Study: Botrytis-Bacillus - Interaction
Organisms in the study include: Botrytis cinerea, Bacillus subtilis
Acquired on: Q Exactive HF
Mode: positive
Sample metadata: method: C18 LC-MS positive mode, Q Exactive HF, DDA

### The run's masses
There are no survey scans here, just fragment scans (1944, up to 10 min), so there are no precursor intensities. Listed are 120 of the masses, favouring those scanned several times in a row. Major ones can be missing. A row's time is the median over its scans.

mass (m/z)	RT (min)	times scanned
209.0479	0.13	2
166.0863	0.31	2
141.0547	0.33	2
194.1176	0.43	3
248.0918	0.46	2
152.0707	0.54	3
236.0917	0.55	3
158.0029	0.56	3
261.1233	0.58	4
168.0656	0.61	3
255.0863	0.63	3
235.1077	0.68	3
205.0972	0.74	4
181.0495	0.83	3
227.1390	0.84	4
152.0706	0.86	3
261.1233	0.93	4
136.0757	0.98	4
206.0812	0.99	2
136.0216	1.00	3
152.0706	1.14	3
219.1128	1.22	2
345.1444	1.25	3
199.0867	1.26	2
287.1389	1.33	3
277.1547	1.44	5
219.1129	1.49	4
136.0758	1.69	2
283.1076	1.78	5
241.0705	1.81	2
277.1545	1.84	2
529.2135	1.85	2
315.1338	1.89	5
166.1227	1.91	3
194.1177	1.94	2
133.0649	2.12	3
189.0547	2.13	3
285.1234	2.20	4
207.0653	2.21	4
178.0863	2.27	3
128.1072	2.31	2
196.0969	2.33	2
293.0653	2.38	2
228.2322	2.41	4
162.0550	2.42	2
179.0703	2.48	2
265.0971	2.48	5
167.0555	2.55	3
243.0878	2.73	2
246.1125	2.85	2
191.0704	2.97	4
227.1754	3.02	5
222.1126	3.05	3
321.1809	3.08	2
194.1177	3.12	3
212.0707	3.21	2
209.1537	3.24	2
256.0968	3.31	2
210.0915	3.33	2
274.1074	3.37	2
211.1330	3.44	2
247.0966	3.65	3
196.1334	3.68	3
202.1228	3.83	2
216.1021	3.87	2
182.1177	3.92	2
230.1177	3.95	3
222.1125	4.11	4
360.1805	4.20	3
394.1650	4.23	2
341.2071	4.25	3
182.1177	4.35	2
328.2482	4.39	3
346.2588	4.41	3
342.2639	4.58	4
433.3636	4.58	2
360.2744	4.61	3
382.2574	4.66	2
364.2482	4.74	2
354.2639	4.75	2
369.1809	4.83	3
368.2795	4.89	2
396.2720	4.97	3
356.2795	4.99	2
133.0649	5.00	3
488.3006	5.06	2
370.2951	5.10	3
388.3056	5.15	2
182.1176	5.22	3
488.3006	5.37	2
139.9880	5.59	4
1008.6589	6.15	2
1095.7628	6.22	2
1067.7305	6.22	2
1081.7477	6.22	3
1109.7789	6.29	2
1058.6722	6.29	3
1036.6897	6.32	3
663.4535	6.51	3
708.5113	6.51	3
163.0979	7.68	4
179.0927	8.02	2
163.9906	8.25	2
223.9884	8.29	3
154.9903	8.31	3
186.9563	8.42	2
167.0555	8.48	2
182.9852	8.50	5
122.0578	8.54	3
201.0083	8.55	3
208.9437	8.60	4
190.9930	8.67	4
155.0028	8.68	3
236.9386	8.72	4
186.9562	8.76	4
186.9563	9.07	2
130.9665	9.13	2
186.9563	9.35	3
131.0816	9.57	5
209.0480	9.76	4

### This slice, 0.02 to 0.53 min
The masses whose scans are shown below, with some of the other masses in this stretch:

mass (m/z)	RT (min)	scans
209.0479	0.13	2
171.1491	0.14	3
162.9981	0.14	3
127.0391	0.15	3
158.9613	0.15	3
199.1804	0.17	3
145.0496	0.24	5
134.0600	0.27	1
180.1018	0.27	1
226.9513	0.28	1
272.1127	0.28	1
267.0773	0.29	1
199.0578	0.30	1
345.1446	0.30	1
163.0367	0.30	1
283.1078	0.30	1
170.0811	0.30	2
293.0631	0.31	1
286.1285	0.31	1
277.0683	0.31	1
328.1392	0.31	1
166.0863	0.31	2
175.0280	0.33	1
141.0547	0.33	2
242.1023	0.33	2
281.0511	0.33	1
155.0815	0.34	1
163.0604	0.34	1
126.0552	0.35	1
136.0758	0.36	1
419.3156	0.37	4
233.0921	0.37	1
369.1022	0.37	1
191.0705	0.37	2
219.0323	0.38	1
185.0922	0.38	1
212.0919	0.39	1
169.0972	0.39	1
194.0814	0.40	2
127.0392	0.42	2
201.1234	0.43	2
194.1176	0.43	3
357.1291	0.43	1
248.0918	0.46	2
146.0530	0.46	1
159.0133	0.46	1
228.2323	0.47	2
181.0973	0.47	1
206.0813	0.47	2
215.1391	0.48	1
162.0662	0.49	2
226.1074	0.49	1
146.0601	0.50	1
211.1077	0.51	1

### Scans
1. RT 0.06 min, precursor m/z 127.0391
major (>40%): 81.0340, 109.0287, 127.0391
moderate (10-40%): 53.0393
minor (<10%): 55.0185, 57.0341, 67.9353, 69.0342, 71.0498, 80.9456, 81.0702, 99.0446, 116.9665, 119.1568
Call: Ion formula C6H7O3+; adduct and structure open. Estimated probability 1.00.
Fragment ions:
  53.0393: C4H5+ (loss of C2H2O3)
  71.0498: C4H7O+ (loss of C2O2)
  81.0340: C5H5O+ (loss of CH2O2)
  99.0446: C5H7O2+ (loss of CO)
  109.0287: C6H5O2+ (loss of H2O)
  127.0391: C6H7O3+ (precursor)

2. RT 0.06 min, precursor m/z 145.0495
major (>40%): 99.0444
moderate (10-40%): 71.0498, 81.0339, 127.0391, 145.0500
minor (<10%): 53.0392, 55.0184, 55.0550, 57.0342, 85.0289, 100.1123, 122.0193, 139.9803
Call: Ion formula C6H9O4+; adduct and structure open. Possibly formed in the source. Estimated probability 1.00.
Fragment ions:
  53.0392: C4H5+ (loss of C2H4O4)
  71.0498: C4H7O+ (loss of C2H2O3)
  81.0339: C5H5O+ (loss of CH2O2 + H2O)
  99.0444: C5H7O2+ (loss of CH2O2)
  127.0391: C6H7O3+ (loss of H2O)
  145.0500: C6H9O4+ (precursor)

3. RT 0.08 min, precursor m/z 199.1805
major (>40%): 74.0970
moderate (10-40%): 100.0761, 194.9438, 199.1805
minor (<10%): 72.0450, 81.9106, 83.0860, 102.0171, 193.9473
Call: C11H23N2O+; most likely C11H22N2O as [M+H]+. No structure assigned. Estimated probability 0.95. Likely class: Organic carbonic acids and derivatives.
Fragment ions:
  72.0450: C3H6NO+
  74.0970: C4H12N+
  100.0761: C5H10NO+ (loss of C6H13N)
  199.1805: C11H23N2O+ (precursor)
Possible structures for C11H22N2O [M+H]+ (probability):
  3-cyclohexyl-1,1-diethylurea, CCN(CC)C(=O)NC1CCCCC1 20%
  none of these 80%

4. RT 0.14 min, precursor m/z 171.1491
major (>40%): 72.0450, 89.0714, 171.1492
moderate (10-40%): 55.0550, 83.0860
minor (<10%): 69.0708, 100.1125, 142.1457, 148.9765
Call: C9H19N2O+; most likely C9H18N2O as [M+H]+. No structure assigned. Estimated probability 0.90.
Fragment ions:
  55.0550: C4H7+
  72.0450: C3H6NO+ (loss of C6H13N)
  83.0860: C6H11+ (loss of C3H8N2O)
  89.0714: C3H9N2O+ (loss of C6H10)
  100.1125: C6H14N+ (loss of C3H5NO)
  171.1492: C9H19N2O+ (precursor)
Possible structures for C9H18N2O [M+H]+ (probability):
  3-Cyclohexyl-1,1-dimethylurea, CN(C)C(=O)NC1CCCCC1 28%
  none of these 72%

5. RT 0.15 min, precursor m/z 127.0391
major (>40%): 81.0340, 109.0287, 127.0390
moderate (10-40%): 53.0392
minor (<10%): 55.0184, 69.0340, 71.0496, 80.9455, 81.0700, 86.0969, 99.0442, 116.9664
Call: Ion formula C6H7O3+; adduct and structure open. Estimated probability 1.00.
Fragment ions:
  53.0392: C4H5+ (loss of C2H2O3)
  55.0184: C3H3O+ (loss of C3H4O2)
  71.0496: C4H7O+ (loss of C2O2)
  81.0340: C5H5O+ (loss of CH2O2)
  99.0442: C5H7O2+ (loss of CO)
  109.0287: C6H5O2+ (loss of H2O)
  127.0390: C6H7O3+ (precursor)

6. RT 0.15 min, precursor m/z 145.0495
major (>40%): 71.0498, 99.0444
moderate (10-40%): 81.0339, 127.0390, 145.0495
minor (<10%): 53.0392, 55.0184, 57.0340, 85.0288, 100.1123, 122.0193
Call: Ion formula C6H9O4+; adduct and structure open. Possibly formed in the source. Estimated probability 1.00.
Fragment ions:
  53.0392: C4H5+ (loss of C2H4O4)
  55.0184: C3H3O+ (loss of C3H6O3)
  57.0340: C3H5O+ (loss of C3H4O3)
  71.0498: C4H7O+ (loss of C2H2O3)
  81.0339: C5H5O+ (loss of CH2O2 + H2O)
  85.0288: C4H5O2+ (loss of C2H4O2)
  99.0444: C5H7O2+ (loss of CH2O2)
  127.0390: C6H7O3+ (loss of H2O)
  145.0495: C6H9O4+ (precursor)

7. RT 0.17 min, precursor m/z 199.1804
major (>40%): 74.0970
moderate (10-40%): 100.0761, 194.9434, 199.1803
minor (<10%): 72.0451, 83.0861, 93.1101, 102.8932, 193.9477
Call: C11H23N2O+; most likely C11H22N2O as [M+H]+. No structure assigned. Estimated probability 0.95. Likely class: Organic carbonic acids and derivatives.
Fragment ions:
  72.0451: C3H6NO+
  74.0970: C4H12N+
  83.0861: C6H11+
  100.0761: C5H10NO+ (loss of C6H13N)
  199.1803: C11H23N2O+ (precursor)
Possible structures for C11H22N2O [M+H]+ (probability):
  3-cyclohexyl-1,1-diethylurea, CCN(CC)C(=O)NC1CCCCC1 20%
  none of these 80%

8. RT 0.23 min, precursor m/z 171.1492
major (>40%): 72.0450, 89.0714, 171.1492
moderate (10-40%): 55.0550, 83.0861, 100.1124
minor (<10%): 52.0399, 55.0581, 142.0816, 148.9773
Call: C9H19N2O+; most likely C9H18N2O as [M+H]+. No structure assigned. Estimated probability 0.90.
Fragment ions:
  55.0550: C4H7+
  72.0450: C3H6NO+ (loss of C6H13N)
  83.0861: C6H11+ (loss of C3H8N2O)
  89.0714: C3H9N2O+ (loss of C6H10)
  100.1124: C6H14N+ (loss of C3H5NO)
  171.1492: C9H19N2O+ (precursor)
Possible structures for C9H18N2O [M+H]+ (probability):
  3-Cyclohexyl-1,1-dimethylurea, CN(C)C(=O)NC1CCCCC1 28%
  none of these 72%

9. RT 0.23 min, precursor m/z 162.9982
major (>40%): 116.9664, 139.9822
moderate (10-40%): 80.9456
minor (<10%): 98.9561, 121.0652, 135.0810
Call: Likely inorganic or metal-containing ion. Estimated probability 0.80.

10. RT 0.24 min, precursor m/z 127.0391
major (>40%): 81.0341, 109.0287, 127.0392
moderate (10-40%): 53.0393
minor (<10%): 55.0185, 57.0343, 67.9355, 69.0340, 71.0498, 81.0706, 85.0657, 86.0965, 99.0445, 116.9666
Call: Ion formula C6H7O3+; adduct and structure open. Estimated probability 1.00.
Fragment ions:
  53.0393: C4H5+ (loss of C2H2O3)
  55.0185: C3H3O+ (loss of C3H4O2)
  71.0498: C4H7O+ (loss of C2O2)
  81.0341: C5H5O+ (loss of CH2O2)
  99.0445: C5H7O2+ (loss of CO)
  109.0287: C6H5O2+ (loss of H2O)
  127.0392: C6H7O3+ (precursor)

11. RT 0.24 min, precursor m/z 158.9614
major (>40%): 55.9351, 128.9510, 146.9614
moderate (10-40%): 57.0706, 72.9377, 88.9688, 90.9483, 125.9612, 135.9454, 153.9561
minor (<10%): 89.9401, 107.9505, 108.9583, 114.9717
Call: Likely salt cluster ion. Estimated probability 0.80.

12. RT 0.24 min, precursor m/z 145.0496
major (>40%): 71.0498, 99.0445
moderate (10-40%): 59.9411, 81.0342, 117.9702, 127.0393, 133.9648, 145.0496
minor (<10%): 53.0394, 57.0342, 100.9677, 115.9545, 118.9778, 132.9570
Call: Ion formula C6H9O4+; adduct and structure open. Possibly formed in the source. Estimated probability 1.00.
Fragment ions:
  53.0394: C4H5+ (loss of C2H4O4)
  57.0342: C3H5O+ (loss of C3H4O3)
  71.0498: C4H7O+ (loss of C2H2O3)
  81.0342: C5H5O+ (loss of CH2O2 + H2O)
  99.0445: C5H7O2+ (loss of CH2O2)
  127.0393: C6H7O3+ (loss of H2O)
  145.0496: C6H9O4+ (precursor)

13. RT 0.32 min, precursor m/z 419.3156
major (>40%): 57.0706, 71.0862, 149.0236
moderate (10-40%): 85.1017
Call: C26H43O4+; most likely C26H42O4 as [M+H]+. No structure assigned. Estimated probability 0.98. Likely class: Benzene and substituted derivatives.
Fragment ions:
  57.0706: C4H9+
  71.0862: C5H11+
  85.1017: C6H13+
  149.0236: C8H5O3+

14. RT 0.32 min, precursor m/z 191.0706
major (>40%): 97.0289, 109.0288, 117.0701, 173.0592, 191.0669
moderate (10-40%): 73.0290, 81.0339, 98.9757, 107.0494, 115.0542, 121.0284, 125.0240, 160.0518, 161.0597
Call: Ion formula C11H11O3+; adduct and structure open. Estimated probability 0.99.
Fragment ions:
  73.0290: C3H5O2+
  81.0339: C5H5O+
  97.0289: C5H5O2+ (loss of C6H6O)
  107.0494: C7H7O+ (loss of C4H4O2)
  109.0288: C6H5O2+ (loss of C5H6O)
  115.0542: C9H7+ (loss of C2H4O3)
  117.0701: C9H9+ (loss of C2H2O3)
  121.0284: C7H5O2+ (loss of C4H6O)
  125.0240: C6H5O3+ (loss of C5H6)
  160.0518: C10H8O2+•
  161.0597: C10H9O2+ (loss of CH2O)
  173.0592: C11H9O2+ (loss of H2O)

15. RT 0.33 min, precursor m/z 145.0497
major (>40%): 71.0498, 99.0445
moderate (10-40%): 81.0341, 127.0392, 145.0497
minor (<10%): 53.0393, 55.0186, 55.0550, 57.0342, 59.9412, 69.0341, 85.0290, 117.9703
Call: Ion formula C6H9O4+; adduct and structure open. Possibly formed in the source. Estimated probability 1.00.
Fragment ions:
  53.0393: C4H5+ (loss of C2H4O4)
  55.0186: C3H3O+ (loss of C3H6O3)
  57.0342: C3H5O+ (loss of C3H4O3)
  71.0498: C4H7O+ (loss of C2H2O3)
  81.0341: C5H5O+ (loss of CH2O2 + H2O)
  99.0445: C5H7O2+ (loss of CH2O2)
  127.0392: C6H7O3+ (loss of H2O)
  145.0497: C6H9O4+ (precursor)

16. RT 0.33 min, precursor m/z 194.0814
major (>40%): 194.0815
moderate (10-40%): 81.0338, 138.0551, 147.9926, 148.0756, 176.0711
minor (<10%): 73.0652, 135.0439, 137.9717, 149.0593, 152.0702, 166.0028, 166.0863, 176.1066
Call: Ion formula C10H12NO3+; adduct and structure open. Estimated probability 0.99.
Fragment ions:
  73.0652: C4H9O+
  81.0338: C5H5O+
  135.0439: C8H7O2+ (loss of C2H5NO)
  138.0551: C7H8NO2+ (loss of C3H4O)
  148.0756: C9H10NO+ (loss of CH2O2)
  149.0593: C9H9O2+ (loss of CH3NO)
  152.0702: C8H10NO2+ (loss of C2H2O)
  166.0863: C9H12NO2+ (loss of CO)
  176.0711: C10H10NO2+ (loss of H2O)
  194.0815: C10H12NO3+ (precursor)

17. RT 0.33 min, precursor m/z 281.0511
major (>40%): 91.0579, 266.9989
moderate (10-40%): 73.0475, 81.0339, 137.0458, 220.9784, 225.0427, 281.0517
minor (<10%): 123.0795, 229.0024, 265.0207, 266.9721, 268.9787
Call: Likely siloxane background ion. Estimated probability 0.95.

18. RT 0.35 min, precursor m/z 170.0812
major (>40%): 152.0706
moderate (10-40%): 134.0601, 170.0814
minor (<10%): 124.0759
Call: Best structure, with high confidence: pyridoxine, Cc1ncc(CO)c(CO)c1O (C8H11NO3, [M+H]+). Estimated probability 0.91. Likely class: Pyridines and derivatives.
Fragment ions:
  134.0601: C8H8NO+ (loss of 2 H2O)
  152.0706: C8H10NO2+ (loss of H2O)
  170.0814: C8H12NO3+ (precursor)
Possible structures for C8H11NO3 [M+H]+ (probability):
  pyridoxine, Cc1ncc(CO)c(CO)c1O 91%
  none of these 9%

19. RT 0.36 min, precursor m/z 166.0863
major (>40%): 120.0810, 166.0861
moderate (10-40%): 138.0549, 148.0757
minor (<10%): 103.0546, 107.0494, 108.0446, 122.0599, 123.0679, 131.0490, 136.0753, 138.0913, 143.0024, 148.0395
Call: Ion formula C9H12NO2+; adduct and structure open. Estimated probability 1.00.
Fragment ions:
  103.0546: C8H7+ (loss of CH5NO2)
  108.0446: C6H6NO+ (loss of C3H6O)
  120.0810: C8H10N+ (loss of CH2O2)
  138.0549: C7H8NO2+ (loss of C2H4)
  148.0757: C9H10NO+ (loss of H2O)
  166.0861: C9H12NO2+ (precursor)

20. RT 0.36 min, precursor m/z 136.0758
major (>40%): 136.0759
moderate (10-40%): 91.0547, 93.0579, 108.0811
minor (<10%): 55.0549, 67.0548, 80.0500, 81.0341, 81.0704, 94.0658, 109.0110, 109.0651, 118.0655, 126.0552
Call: Ion formula C8H10NO+; adduct and structure open. Estimated probability 1.00.
Fragment ions:
  55.0549: C4H7+ (loss of C4H3NO)
  67.0548: C5H7+ (loss of C3H3NO)
  80.0500: C5H6N+ (loss of C3H4O)
  81.0341: C5H5O+ (loss of C3H5N)
  81.0704: C6H9+ (loss of C2HNO)
  91.0547: C7H7+ (loss of CH3NO)
  93.0579: C6H7N+•
  94.0658: C6H8N+ (loss of C2H2O)
  108.0811: C7H10N+ (loss of CO)
  109.0651: C7H9O+ (loss of HCN)
  118.0655: C8H8N+ (loss of H2O)
  136.0759: C8H10NO+ (precursor)

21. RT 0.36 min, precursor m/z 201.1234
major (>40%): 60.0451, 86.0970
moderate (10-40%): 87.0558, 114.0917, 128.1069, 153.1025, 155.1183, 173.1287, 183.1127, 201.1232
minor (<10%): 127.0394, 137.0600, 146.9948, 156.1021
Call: C9H17N2O3+; most likely C9H16N2O3 as [M+H]+. No structure assigned. Estimated probability 0.89. Likely class: Carboxylic acids and derivatives.
Fragment ions:
  60.0451: C2H6NO+
  86.0970: C5H12N+
  87.0558: C3H7N2O+
  114.0917: C6H12NO+ (loss of C3H5NO2)
  127.0394: C6H7O3+ (loss of C3H10N2)
  128.1069: C7H14NO+ (loss of C2H3NO2)
  137.0600: C8H9O2+
  153.1025: C8H13N2O+ (loss of CH4O2)
  155.1183: C8H15N2O+ (loss of CH2O2)
  156.1021: C8H14NO2+ (loss of CH3NO)
  173.1287: C8H17N2O2+ (loss of CO)
  183.1127: C9H15N2O2+ (loss of H2O)
  201.1232: C9H17N2O3+ (precursor)

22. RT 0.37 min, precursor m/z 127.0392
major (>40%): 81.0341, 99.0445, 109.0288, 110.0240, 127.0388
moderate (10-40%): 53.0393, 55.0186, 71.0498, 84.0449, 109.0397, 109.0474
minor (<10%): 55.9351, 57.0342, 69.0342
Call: Ion formula C6H7O3+; adduct and structure open. Estimated probability 1.00.
Fragment ions:
  53.0393: C4H5+ (loss of C2H2O3)
  55.0186: C3H3O+ (loss of C3H4O2)
  57.0342: C3H5O+ (loss of C3H2O2)
  69.0342: C4H5O+ (loss of C2H2O2)
  71.0498: C4H7O+ (loss of C2O2)
  81.0341: C5H5O+ (loss of CH2O2)
  99.0445: C5H7O2+ (loss of CO)
  109.0288: C6H5O2+ (loss of H2O)
  127.0388: C6H7O3+ (precursor)

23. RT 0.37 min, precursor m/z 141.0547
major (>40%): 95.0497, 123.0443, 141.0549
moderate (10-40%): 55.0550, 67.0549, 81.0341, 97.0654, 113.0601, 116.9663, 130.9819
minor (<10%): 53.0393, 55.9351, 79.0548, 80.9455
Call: C7H9O3+; most likely C7H8O3 as [M+H]+. No structure assigned. Estimated probability 0.88.
Fragment ions:
  53.0393: C4H5+ (loss of C3H4O3)
  55.0550: C4H7+ (loss of C3H2O3)
  67.0549: C5H7+ (loss of C2H2O3)
  79.0548: C6H7+ (loss of CH2O3)
  81.0341: C5H5O+ (loss of C2H4O2)
  95.0497: C6H7O+ (loss of CH2O2)
  97.0654: C6H9O+ (loss of CO2)
  113.0601: C6H9O2+ (loss of CO)
  123.0443: C7H7O2+ (loss of H2O)
  141.0549: C7H9O3+ (precursor)
Possible structures for C7H8O3 [M+H]+ (probability):
  2-(2-oxopropyl)-2H-furan-5-one, CC(=O)CC1C=CC(=O)O1 4%
  4-(2-oxopropyl)-2H-furan-5-one, CC(=O)CC1=CCOC1=O 4%
  1-acetyl-3-oxabicyclo[3.1.0]hexan-2-one, CC(=O)C12CC1COC2=O 4%
  5-acetyl-5-methylfuran-2-one, CC(=O)C1(C)C=CC(=O)O1 3%
  4-acetyl-2,3-dihydropyran-6-one, CC(=O)C1=CC(=O)OCC1 3%
  none of these 82%

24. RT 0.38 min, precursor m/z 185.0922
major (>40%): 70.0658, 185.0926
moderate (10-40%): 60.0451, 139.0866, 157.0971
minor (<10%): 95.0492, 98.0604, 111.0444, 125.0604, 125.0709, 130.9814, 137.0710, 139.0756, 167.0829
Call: Ion formula C8H13N2O3+; adduct and structure open. Estimated probability 1.00. Likely class: Carboxylic acids and derivatives.
Fragment ions:
  60.0451: C2H6NO+
  70.0658: C4H8N+
  98.0604: C5H8NO+ (loss of C3H5NO2)
  111.0444: C6H7O2+ (loss of C2H6N2O)
  125.0709: C6H9N2O+ (loss of C2H4O2)
  137.0710: C7H9N2O+ (loss of CH4O2)
  139.0866: C7H11N2O+ (loss of CH2O2)
  157.0971: C7H13N2O2+ (loss of CO)
  185.0926: C8H13N2O3+ (precursor)
Possible structures for C8H12N2O3 [M+H]+ (probability):
  O=C1NC(CO)C(=O)N2CCCC12 47%
  none of these 53%

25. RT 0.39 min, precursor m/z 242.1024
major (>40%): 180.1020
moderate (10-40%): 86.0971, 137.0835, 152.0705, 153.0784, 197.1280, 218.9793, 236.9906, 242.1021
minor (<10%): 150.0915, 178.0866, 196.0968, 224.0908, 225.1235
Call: C11H16NO5+; most likely C11H15NO5 as [M+H]+. No structure assigned. Estimated probability 0.97.
Fragment ions:
  86.0971: C5H12N+
  137.0835: C8H11NO+•
  150.0915: C9H12NO+ (loss of C2H4O4)
  152.0705: C8H10NO2+ (loss of C3H6O3)
  153.0784: C8H11NO2+•
  178.0866: C10H12NO2+ (loss of CH2O2 + H2O)
  180.1020: C10H14NO2+ (loss of CH2O3)
  196.0968: C10H14NO3+ (loss of CH2O2)
  242.1021: C11H16NO5+ (precursor)
Possible structures for C11H15NO5 [M+H]+ (probability):
  COc1ncc(C(O)C(O)CC(=O)O)cc1C 8%
  Cc1ncc(COC(=O)C(C)O)c(CO)c1O 7%
  COc1cc(C)c(C(O)C(O)CC(=O)O)cn1 5%
  none of these 80%

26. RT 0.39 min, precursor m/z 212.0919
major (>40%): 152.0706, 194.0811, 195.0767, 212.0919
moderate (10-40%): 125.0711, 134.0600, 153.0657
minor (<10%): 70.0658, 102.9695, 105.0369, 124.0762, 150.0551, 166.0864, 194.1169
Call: C10H14NO4+; most likely C10H13NO4 as [M+H]+. No structure assigned. Estimated probability 0.97.
Fragment ions:
  70.0658: C4H8N+
  124.0762: C7H10NO+ (loss of C3H4O3)
  134.0600: C8H8NO+ (loss of C2H6O3)
  150.0551: C8H8NO2+ (loss of C2H6O2)
  152.0706: C8H10NO2+ (loss of C2H4O2)
  166.0864: C9H12NO2+ (loss of CH2O2)
  194.0811: C10H12NO3+ (loss of H2O)
  212.0919: C10H14NO4+ (precursor)
Possible structures for C10H13NO4 [M+H]+ (probability):
  CC(=O)OCc1c(CO)cnc(C)c1O 8%
  CC(=O)OCc1cnc(C)c(O)c1CO (in silico) 3%
  none of these 89%

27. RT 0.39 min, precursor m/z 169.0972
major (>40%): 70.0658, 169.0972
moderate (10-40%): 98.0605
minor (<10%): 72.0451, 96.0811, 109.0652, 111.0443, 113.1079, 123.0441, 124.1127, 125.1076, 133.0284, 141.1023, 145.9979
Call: Ion formula C8H13N2O2+; adduct and structure open. Estimated probability 1.00. Likely class: Carboxylic acids and derivatives.
Fragment ions:
  70.0658: C4H8N+ (loss of C4H5NO2)
  72.0451: C3H6NO+ (loss of C5H7NO)
  98.0605: C5H8NO+ (loss of C3H5NO)
  125.1076: C7H13N2+ (loss of CO2)
  141.1023: C7H13N2O+ (loss of CO)
  169.0972: C8H13N2O2+ (precursor)

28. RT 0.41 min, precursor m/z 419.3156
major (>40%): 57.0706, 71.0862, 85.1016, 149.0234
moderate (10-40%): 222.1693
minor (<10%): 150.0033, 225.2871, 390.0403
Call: C26H43O4+; most likely C26H42O4 as [M+H]+. No structure assigned. Estimated probability 0.97. Likely class: Benzene and substituted derivatives.
Fragment ions:
  57.0706: C4H9+
  71.0862: C5H11+
  85.1016: C6H13+
  149.0234: C8H5O3+

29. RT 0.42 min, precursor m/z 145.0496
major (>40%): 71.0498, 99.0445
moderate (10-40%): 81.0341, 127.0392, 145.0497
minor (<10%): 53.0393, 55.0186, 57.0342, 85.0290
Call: Ion formula C6H9O4+; adduct and structure open. Possibly formed in the source. Estimated probability 1.00.
Fragment ions:
  53.0393: C4H5+ (loss of C2H4O4)
  55.0186: C3H3O+ (loss of C3H6O3)
  57.0342: C3H5O+ (loss of C3H4O3)
  71.0498: C4H7O+ (loss of C2H2O3)
  81.0341: C5H5O+ (loss of CH2O2 + H2O)
  99.0445: C5H7O2+ (loss of CH2O2)
  127.0392: C6H7O3+ (loss of H2O)
  145.0497: C6H9O4+ (precursor)

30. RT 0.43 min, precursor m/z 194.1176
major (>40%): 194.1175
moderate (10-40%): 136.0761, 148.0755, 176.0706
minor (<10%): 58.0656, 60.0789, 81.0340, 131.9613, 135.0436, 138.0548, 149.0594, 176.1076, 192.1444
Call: C11H16NO2+; most likely C11H15NO2 as [M+H]+. No structure assigned. Estimated probability 0.79.
Fragment ions:
  58.0656: C3H8N+
  81.0340: C5H5O+
  135.0436: C8H7O2+ (loss of C3H9N)
  136.0761: C8H10NO+ (loss of C3H6O)
  138.0548: C7H8NO2+ (loss of C4H8)
  148.0755: C9H10NO+ (loss of C2H6O)
  149.0594: C9H9O2+ (loss of C2H7N)
  176.1076: C11H14NO+ (loss of H2O)
  194.1175: C11H16NO2+ (precursor)
Possible structures for C11H15NO2 [M+H]+ (probability):
  Butyl 4-aminobenzoate, CCCCOC(=O)c1ccc(N)cc1 6%
  4-(Butylamino)benzoic acid, CCCCNc1ccc(C(=O)O)cc1 4%
  none of these 90%

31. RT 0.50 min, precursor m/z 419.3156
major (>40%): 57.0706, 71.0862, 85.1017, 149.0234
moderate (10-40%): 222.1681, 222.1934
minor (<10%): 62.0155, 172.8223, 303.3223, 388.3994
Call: C26H43O4+; most likely C26H42O4 as [M+H]+. No structure assigned. Estimated probability 0.97. Likely class: Benzene and substituted derivatives.
Fragment ions:
  57.0706: C4H9+
  71.0862: C5H11+
  85.1017: C6H13+
  149.0234: C8H5O3+

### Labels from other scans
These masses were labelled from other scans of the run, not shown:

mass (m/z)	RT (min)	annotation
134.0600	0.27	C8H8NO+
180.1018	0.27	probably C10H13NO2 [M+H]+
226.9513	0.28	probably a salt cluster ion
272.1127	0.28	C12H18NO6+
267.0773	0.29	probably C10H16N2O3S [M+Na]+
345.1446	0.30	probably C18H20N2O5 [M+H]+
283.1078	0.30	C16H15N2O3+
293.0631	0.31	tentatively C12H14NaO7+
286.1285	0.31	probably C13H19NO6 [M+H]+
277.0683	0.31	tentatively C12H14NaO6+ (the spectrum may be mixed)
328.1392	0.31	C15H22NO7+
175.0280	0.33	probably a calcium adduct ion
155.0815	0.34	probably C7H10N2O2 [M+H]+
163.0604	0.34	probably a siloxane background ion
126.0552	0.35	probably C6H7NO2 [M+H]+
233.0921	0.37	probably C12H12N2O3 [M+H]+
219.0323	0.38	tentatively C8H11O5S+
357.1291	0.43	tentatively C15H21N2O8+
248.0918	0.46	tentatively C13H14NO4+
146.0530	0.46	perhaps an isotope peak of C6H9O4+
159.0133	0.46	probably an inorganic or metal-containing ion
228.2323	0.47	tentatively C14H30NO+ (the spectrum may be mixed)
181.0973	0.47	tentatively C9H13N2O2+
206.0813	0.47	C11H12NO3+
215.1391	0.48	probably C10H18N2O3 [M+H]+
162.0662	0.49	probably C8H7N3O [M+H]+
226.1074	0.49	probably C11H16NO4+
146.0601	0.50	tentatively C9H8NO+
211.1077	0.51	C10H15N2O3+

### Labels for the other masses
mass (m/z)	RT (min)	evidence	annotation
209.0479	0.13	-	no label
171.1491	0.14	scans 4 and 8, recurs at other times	probably C9H18N2O [M+H]+ (perhaps background, or a peak's tail)
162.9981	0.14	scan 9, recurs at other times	probably an inorganic or metal-containing ion (perhaps background, or a peak's tail)
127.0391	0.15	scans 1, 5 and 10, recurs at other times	C6H7O3+ (perhaps background, or a peak's tail)
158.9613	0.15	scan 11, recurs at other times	probably a salt cluster ion (perhaps background, or a peak's tail)
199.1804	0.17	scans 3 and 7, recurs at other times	probably C11H22N2O [M+H]+ (perhaps background, or a peak's tail)
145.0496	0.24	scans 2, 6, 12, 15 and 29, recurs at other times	C6H9O4+ (perhaps background, or a peak's tail)
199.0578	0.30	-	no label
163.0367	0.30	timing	probably [M+Na]+ of the molecule that gives 141.0547 (C7H8O3)
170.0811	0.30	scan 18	pyridoxine, C8H11NO3 [M+H]+
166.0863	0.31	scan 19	C9H12NO2+
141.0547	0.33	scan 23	probably C7H8O3 [M+H]+
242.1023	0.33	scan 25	probably C11H15NO5 [M+H]+
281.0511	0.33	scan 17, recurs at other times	probably a siloxane background ion (perhaps background, or a peak's tail)
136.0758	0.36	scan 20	C8H10NO+
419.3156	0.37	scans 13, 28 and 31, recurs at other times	probably C26H42O4 [M+H]+ (perhaps background, or a peak's tail)
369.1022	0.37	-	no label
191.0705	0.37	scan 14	C11H11O3+
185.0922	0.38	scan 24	C8H13N2O3+
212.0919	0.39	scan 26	probably C10H13NO4 [M+H]+
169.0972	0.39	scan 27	C8H13N2O2+
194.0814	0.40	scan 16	C10H12NO3+
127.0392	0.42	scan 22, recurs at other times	C6H7O3+ (perhaps background, or a peak's tail)
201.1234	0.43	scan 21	probably C9H16N2O3 [M+H]+
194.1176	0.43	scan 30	probably C11H15NO2 [M+H]+

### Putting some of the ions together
- At 0.33 min, 2 masses probably come from one molecule, C7H8O3: 141.0547 [M+H]+ and 163.0367 [M+Na]+.